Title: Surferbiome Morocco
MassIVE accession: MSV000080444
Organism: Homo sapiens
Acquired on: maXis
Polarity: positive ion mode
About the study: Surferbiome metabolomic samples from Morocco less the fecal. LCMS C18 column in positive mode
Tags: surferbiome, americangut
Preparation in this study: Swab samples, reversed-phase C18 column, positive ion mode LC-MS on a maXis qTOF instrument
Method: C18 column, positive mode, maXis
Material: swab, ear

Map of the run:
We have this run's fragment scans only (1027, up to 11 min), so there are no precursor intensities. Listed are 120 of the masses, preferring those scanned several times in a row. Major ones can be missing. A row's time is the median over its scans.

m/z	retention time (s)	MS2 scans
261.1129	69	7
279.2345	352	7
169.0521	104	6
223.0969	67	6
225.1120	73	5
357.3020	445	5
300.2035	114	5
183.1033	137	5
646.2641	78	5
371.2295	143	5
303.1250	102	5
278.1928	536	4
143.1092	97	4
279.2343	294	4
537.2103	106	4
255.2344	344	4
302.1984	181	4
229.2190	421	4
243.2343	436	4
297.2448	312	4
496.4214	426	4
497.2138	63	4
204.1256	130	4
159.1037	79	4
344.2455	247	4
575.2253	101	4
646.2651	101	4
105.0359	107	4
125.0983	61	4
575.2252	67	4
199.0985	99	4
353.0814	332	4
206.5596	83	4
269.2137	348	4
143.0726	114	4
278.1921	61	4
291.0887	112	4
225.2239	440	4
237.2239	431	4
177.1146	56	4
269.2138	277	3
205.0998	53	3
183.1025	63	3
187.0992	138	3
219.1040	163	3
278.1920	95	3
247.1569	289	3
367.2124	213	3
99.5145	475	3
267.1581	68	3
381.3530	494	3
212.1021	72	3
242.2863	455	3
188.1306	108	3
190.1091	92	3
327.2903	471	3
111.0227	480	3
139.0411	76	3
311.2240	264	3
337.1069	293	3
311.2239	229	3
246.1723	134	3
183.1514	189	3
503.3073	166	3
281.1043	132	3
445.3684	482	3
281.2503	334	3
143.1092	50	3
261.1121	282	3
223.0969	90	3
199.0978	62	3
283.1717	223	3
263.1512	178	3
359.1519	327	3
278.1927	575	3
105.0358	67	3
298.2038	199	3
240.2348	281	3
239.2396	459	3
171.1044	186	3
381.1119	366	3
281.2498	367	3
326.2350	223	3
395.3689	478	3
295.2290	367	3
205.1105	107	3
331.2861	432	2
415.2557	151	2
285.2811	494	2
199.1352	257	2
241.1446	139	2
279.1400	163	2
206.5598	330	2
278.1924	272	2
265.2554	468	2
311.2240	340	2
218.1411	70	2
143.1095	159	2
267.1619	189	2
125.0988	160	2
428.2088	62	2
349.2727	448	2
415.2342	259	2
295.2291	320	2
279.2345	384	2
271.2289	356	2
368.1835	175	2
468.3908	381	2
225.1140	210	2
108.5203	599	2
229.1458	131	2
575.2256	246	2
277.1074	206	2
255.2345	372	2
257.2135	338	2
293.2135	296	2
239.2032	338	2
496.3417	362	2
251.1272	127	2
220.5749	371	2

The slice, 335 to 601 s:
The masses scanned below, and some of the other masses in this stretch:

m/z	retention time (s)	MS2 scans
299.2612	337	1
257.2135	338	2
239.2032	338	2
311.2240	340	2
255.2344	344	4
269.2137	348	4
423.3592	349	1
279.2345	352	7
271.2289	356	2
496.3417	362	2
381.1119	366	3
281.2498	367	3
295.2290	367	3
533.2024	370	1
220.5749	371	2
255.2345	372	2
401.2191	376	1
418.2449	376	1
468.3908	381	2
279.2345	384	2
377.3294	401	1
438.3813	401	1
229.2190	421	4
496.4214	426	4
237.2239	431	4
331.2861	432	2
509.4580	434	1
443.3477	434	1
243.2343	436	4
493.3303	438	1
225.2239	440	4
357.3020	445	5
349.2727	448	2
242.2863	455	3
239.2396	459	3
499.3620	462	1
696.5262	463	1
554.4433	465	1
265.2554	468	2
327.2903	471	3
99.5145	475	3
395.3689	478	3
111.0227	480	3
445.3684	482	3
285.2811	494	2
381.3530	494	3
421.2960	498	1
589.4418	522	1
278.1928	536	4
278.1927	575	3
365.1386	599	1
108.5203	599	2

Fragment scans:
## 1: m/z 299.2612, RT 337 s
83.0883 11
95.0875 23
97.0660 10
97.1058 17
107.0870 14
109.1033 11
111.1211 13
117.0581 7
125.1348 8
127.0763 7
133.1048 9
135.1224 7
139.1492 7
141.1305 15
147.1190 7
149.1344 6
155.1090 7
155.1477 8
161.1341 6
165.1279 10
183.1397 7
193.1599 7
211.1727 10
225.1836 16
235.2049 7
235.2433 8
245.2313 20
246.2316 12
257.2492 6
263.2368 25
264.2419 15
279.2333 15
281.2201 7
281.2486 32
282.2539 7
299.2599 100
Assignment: The ion is C18H35O3+.

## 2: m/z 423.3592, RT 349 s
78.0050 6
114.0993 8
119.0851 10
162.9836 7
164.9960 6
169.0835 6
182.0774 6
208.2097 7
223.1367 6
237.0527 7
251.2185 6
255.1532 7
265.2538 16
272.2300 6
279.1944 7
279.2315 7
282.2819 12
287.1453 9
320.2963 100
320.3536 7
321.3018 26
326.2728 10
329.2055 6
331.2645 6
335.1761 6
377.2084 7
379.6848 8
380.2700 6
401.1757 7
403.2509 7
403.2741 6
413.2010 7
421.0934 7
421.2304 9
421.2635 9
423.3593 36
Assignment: Tentative composition C25H47N2O3+. This scan alone may not settle the call. Confidence 0.70.
Ranked candidates for C25H46N2O3 [M+H]+: CCCCCC=CCC=CCCCCCCCC(=O)NCCC[N+](C)(C)CC(=O)[O-], p=0.34 | other, p=0.66
Peak assignments: 119.0851: C9H11+ | 208.2097: C14H26N+ | 223.1367: C13H19O3+ | 265.2538: C18H33O+ | 279.2315: C18H31O2+ | 282.2819: C18H36NO+ | 320.2963: C21H38NO+ | 326.2728: C19H36NO3+ loss of C6H11N | 331.2645: C22H35O2+ | 423.3593: precursor

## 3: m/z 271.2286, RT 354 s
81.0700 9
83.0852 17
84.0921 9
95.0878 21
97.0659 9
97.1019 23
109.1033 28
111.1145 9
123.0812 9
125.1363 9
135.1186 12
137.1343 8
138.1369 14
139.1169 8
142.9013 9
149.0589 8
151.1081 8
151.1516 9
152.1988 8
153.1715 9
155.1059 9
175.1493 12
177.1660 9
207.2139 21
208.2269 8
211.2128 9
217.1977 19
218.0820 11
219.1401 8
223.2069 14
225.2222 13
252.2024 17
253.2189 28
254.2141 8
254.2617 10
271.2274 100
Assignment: The ion is C16H31O3+. Confidence 0.92.
Peak assignments: 81.0700: C6H9+ | 83.0852: C6H11+ | 95.0878: C7H11+ | 97.0659: C6H9O+ | 97.1019: C7H13+ | 109.1033: C8H13+ | 123.0812: C8H11O+ | 135.1186: C10H15+ | 137.1343: C10H17+ | 175.1493: C13H19+ | 177.1660: C13H21+ | 207.2139: C15H27+ loss of CH2O2 + H2O | 217.1977: C16H25+ loss of 3 H2O | 223.2069: C15H27O+ loss of CH4O2 | 225.2222: C15H29O+ loss of CH2O2 | 253.2189: C16H29O2+ loss of H2O | 271.2274: precursor

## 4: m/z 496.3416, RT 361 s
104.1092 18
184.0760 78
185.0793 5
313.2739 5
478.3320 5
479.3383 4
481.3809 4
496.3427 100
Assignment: LPC 16:0, C24H50NO7P, [M+H]+; lysophosphatidylcholine by its class-specific fragments.
Peak assignments: 104.1092: C5H14NO+ | 313.2739: C19H37O3+ | 478.3320: C24H49NO6P+ loss of H2O | 496.3427: precursor

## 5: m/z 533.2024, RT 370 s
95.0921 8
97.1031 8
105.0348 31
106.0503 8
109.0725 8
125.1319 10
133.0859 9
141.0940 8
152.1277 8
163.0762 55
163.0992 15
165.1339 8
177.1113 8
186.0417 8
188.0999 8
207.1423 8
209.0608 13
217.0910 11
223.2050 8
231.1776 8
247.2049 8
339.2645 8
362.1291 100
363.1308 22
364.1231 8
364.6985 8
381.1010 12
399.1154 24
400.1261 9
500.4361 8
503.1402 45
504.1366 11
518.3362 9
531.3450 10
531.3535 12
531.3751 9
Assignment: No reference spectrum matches. Formula: undetermined. By mass alone: 141.0940 C8H13O2+, 125.1319 C9H17+, 106.0503 C3H8NO3+, 97.1031 C7H13+.

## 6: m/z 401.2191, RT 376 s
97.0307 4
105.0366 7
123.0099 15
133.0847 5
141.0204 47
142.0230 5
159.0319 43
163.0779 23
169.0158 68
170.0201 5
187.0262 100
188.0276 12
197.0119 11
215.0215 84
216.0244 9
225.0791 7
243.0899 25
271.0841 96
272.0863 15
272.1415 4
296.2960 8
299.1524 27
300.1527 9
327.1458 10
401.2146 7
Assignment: C20H33O8+; most likely C20H32O8 as [M+H]+. No structure assigned. Confidence 0.97. Class: Carboxylic acids and derivatives.
Peak assignments: 97.0307: C5H5O2+ | 141.0204: C6H5O4+ | 159.0319: C6H7O5+ | 163.0779: C10H11O2+ | 169.0158: C7H5O5+ | 187.0262: C7H7O6+ | 197.0119: C8H5O6+ | 215.0215: C8H7O7+ | 225.0791: C11H13O5+ | 243.0899: C11H15O6+ | 271.0841: C12H15O7+ | 299.1524: C15H23O6+ | 327.1458: C16H23O7+ loss of C4H10O

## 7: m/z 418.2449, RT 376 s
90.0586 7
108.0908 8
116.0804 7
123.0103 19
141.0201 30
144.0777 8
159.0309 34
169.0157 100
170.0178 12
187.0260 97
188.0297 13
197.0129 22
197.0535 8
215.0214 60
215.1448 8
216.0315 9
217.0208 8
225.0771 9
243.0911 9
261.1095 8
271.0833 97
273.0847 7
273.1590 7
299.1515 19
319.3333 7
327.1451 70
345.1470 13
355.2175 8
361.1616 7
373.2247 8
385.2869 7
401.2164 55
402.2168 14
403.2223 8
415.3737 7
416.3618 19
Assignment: Comes out with scan 6, and together they fit one molecule, C20H32O8, as [M+H]+ there and [M+NH4]+ here. The ion is then C20H36NO8+.
Peak assignments: 141.0201: C6H5O4+ | 159.0309: C6H7O5+ | 169.0157: C7H5O5+ | 187.0260: C7H7O6+ | 215.0214: C8H7O7+ | 215.1448: C15H19O+ | 225.0771: C11H13O5+ | 299.1515: C15H23O6+ | 355.2175: C19H31O6+ loss of CH5NO2 | 373.2247: C19H33O7+ loss of CH3NO | 401.2164: C20H33O8+ loss of NH3

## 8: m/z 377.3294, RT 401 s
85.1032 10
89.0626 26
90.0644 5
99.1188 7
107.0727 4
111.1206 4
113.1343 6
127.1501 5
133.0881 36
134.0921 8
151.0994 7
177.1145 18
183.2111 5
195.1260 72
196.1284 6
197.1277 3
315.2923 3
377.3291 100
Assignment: C21H45O5+; most likely C21H44O5 as [M+H]+. No structure assigned. Confidence 0.96. Class: Organooxygen compounds.
Ranked candidates for C21H44O5 [M+H]+: 2-[2-[2-(2-tridecoxyethoxy)ethoxy]ethoxy]ethanol, CCCCCCCCCCCCCOCCOCCOCCOCCO, p=0.43 | 2-[2-[2-[2-(11-methyldodecoxy)ethoxy]ethoxy]ethoxy]ethanol, CC(C)CCCCCCCCCCOCCOCCOCCOCCO, p=0.05 | other, p=0.52
Peak assignments: 85.1032: C6H13+ | 99.1188: C7H15+ | 107.0727: C4H11O3+ | 113.1343: C8H17+ | 127.1501: C9H19+ | 151.0994: C6H15O4+ | 183.2111: C13H27+ | 195.1260: C8H19O5+ | 315.2923: C19H39O3+ loss of C2H6O2 | 377.3291: precursor

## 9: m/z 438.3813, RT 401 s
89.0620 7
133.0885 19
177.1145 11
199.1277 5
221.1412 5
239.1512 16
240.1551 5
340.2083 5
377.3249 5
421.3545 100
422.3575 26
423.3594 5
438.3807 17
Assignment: C23H52NO6+; most likely C23H48O6 as [M+NH4]+. No structure assigned. Confidence 0.95.
Ranked candidates for C23H48O6 [M+NH4]+: 2-[2-[2-[2-(2-tridecoxyethoxy)ethoxy]ethoxy]ethoxy]ethanol, CCCCCCCCCCCCCOCCOCCOCCOCCOCCO, p=0.37 | CCCCCCCCCCC(C)COCCOCCOCCOCCOCCO (in silico), p=0.03 | other, p=0.60
Peak assignments: 239.1512: C10H23O6+ | 421.3545: C23H49O6+ loss of NH3 | 438.3807: precursor

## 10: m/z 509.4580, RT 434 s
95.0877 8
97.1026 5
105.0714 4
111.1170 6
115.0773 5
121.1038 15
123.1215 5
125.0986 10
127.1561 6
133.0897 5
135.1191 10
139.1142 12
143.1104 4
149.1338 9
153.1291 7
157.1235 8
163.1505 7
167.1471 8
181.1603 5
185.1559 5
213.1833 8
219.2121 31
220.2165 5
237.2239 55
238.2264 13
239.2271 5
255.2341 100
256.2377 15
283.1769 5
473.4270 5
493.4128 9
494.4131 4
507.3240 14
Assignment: The ion is C32H61O4+. Confidence 1.00.
Peak assignments: 95.0877: C7H11+ | 97.1026: C7H13+ | 105.0714: C8H9+ | 111.1170: C8H15+ | 115.0773: C6H11O2+ | 121.1038: C9H13+ | 125.0986: C8H13O+ | 135.1191: C10H15+ | 139.1142: C9H15O+ | 149.1338: C11H17+ | 153.1291: C10H17O+ | 157.1235: C9H17O2+ | 163.1505: C12H19+ | 181.1603: C12H21O+ | 185.1559: C11H21O2+ | 219.2121: C16H27+ | 237.2239: C16H29O+ | 255.2341: C16H31O2+

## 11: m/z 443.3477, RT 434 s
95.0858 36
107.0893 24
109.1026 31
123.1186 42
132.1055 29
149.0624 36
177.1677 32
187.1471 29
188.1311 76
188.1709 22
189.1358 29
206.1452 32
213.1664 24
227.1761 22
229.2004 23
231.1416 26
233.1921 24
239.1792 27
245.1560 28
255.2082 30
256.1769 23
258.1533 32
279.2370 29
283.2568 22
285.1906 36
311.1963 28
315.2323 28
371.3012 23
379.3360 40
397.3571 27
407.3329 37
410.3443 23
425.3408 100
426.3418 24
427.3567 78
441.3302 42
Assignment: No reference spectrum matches. Tentative formulas, best first: C24H47N2O5+ 0.34. Losses from the precursor: H2O to 425.3408. By mass alone: 123.1186 C9H15+, 109.1026 C8H13+.

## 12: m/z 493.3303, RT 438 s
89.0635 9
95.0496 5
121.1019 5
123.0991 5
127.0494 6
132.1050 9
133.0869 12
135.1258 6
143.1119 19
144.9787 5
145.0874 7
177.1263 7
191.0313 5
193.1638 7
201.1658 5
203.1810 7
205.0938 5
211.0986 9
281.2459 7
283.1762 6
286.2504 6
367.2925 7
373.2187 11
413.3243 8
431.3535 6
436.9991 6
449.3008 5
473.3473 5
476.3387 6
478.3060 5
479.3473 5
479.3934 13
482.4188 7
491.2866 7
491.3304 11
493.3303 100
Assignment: Tentative composition C30H46NaO4+. Another ion of the same compound would help confirm this.

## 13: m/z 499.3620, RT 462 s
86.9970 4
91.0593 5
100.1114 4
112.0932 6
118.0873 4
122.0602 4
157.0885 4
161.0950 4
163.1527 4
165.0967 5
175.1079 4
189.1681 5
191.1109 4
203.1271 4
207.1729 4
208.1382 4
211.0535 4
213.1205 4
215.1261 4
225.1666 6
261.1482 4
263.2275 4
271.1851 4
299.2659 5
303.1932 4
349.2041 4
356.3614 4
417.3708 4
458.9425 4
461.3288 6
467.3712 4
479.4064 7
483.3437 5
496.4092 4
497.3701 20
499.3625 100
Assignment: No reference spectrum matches. Formula: undetermined. By mass alone: 118.0873 C5H12NO2+, 100.1114 C6H14N+.

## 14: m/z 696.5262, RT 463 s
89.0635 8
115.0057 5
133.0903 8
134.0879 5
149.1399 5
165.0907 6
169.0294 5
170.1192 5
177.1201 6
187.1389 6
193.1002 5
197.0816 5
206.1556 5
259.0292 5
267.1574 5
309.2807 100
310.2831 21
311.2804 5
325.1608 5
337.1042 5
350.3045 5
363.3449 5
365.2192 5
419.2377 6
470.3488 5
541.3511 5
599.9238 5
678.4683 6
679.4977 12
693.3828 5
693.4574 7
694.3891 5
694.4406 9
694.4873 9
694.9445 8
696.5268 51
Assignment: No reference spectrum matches. Formula: undetermined. Losses from the precursor: NH3 to 679.4977. By mass alone: 149.1399 C5H17N4O+.

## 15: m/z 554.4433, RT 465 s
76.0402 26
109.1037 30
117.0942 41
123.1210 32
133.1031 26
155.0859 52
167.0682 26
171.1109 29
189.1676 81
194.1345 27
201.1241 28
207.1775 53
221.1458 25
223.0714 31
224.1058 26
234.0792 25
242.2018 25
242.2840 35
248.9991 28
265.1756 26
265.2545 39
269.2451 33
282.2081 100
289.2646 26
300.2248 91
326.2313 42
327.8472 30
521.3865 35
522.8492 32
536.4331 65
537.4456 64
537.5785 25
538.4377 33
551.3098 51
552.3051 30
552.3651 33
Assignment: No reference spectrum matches. Formula: undetermined. Losses from the precursor: H2O to 536.4331. By mass alone: 109.1037 C8H13+, 76.0402 C2H6NO2+.

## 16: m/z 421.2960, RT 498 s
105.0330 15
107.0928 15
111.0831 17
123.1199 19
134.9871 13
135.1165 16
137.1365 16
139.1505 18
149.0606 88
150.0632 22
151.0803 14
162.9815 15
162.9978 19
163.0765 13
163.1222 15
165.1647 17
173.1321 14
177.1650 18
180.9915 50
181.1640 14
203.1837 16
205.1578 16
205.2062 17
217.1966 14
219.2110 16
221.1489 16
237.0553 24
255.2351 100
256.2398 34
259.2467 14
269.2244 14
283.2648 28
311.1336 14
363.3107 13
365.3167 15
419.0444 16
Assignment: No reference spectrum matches. Formula: undetermined. By mass alone: 139.1505 C10H19+, 111.0831 C7H11O+.

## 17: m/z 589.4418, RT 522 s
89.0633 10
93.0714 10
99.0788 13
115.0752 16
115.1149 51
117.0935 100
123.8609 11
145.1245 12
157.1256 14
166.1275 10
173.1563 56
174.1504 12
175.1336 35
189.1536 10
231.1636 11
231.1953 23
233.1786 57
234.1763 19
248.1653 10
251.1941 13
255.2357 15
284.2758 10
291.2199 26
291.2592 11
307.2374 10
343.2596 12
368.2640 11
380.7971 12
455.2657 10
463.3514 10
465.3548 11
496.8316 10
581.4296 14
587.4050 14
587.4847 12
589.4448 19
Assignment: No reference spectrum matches. Formula: undetermined. By mass alone: 117.0935 C6H13O2+, 93.0714 C7H9+.

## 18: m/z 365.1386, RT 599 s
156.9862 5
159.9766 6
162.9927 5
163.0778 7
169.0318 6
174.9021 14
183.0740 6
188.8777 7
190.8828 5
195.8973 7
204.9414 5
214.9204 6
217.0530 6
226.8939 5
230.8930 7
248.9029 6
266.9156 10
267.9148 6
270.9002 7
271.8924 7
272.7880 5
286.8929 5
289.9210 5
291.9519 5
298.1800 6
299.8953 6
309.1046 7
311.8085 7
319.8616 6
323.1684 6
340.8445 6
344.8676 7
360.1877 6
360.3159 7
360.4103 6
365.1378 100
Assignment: Tentative composition C20H22NaO5+. Another ion of the same compound would help confirm this.

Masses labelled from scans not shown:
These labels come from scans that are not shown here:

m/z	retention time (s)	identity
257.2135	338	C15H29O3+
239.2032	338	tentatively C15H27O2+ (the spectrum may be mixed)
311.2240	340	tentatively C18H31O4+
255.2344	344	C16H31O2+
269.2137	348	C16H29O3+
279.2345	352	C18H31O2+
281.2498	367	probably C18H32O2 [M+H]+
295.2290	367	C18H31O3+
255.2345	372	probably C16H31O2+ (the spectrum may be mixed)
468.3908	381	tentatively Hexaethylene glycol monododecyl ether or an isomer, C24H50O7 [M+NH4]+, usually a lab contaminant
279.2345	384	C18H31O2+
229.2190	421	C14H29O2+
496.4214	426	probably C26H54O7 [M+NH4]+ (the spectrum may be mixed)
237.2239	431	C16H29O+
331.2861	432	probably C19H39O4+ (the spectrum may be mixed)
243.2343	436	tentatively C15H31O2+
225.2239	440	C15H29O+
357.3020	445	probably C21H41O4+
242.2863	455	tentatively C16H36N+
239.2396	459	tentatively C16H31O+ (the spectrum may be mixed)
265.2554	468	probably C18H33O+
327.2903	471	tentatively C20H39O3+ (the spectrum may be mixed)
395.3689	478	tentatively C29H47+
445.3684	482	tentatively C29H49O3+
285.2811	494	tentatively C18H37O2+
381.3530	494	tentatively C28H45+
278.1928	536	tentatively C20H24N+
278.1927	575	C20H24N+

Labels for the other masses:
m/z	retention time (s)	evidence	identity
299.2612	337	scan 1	probably C18H35O3+
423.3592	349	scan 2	tentatively C25H47N2O3+
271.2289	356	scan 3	C16H31O3+
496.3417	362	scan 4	LPC 16:0, C24H50NO7P [M+H]+
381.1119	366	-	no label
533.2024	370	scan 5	no label
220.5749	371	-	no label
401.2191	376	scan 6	probably C20H32O8 [M+H]+
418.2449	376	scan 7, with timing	probably [M+NH4]+ of the molecule that gives 401.2191 (C20H32O8)
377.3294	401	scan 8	probably C21H44O5 [M+H]+
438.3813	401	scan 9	probably C23H48O6 [M+NH4]+
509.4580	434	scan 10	C32H61O4+
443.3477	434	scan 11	no label
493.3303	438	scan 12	tentatively C30H46NaO4+
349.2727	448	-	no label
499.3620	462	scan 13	no label
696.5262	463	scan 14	no label
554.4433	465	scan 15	no label
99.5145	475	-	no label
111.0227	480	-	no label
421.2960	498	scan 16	no label
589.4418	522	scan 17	no label
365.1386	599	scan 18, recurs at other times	tentatively C20H22NaO5+ (perhaps background, or a peak's tail)
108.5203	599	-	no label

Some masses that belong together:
- At 376 s, 2 masses probably come from one molecule, C20H32O8: 401.2191 [M+H]+ and 418.2449 [M+NH4]+.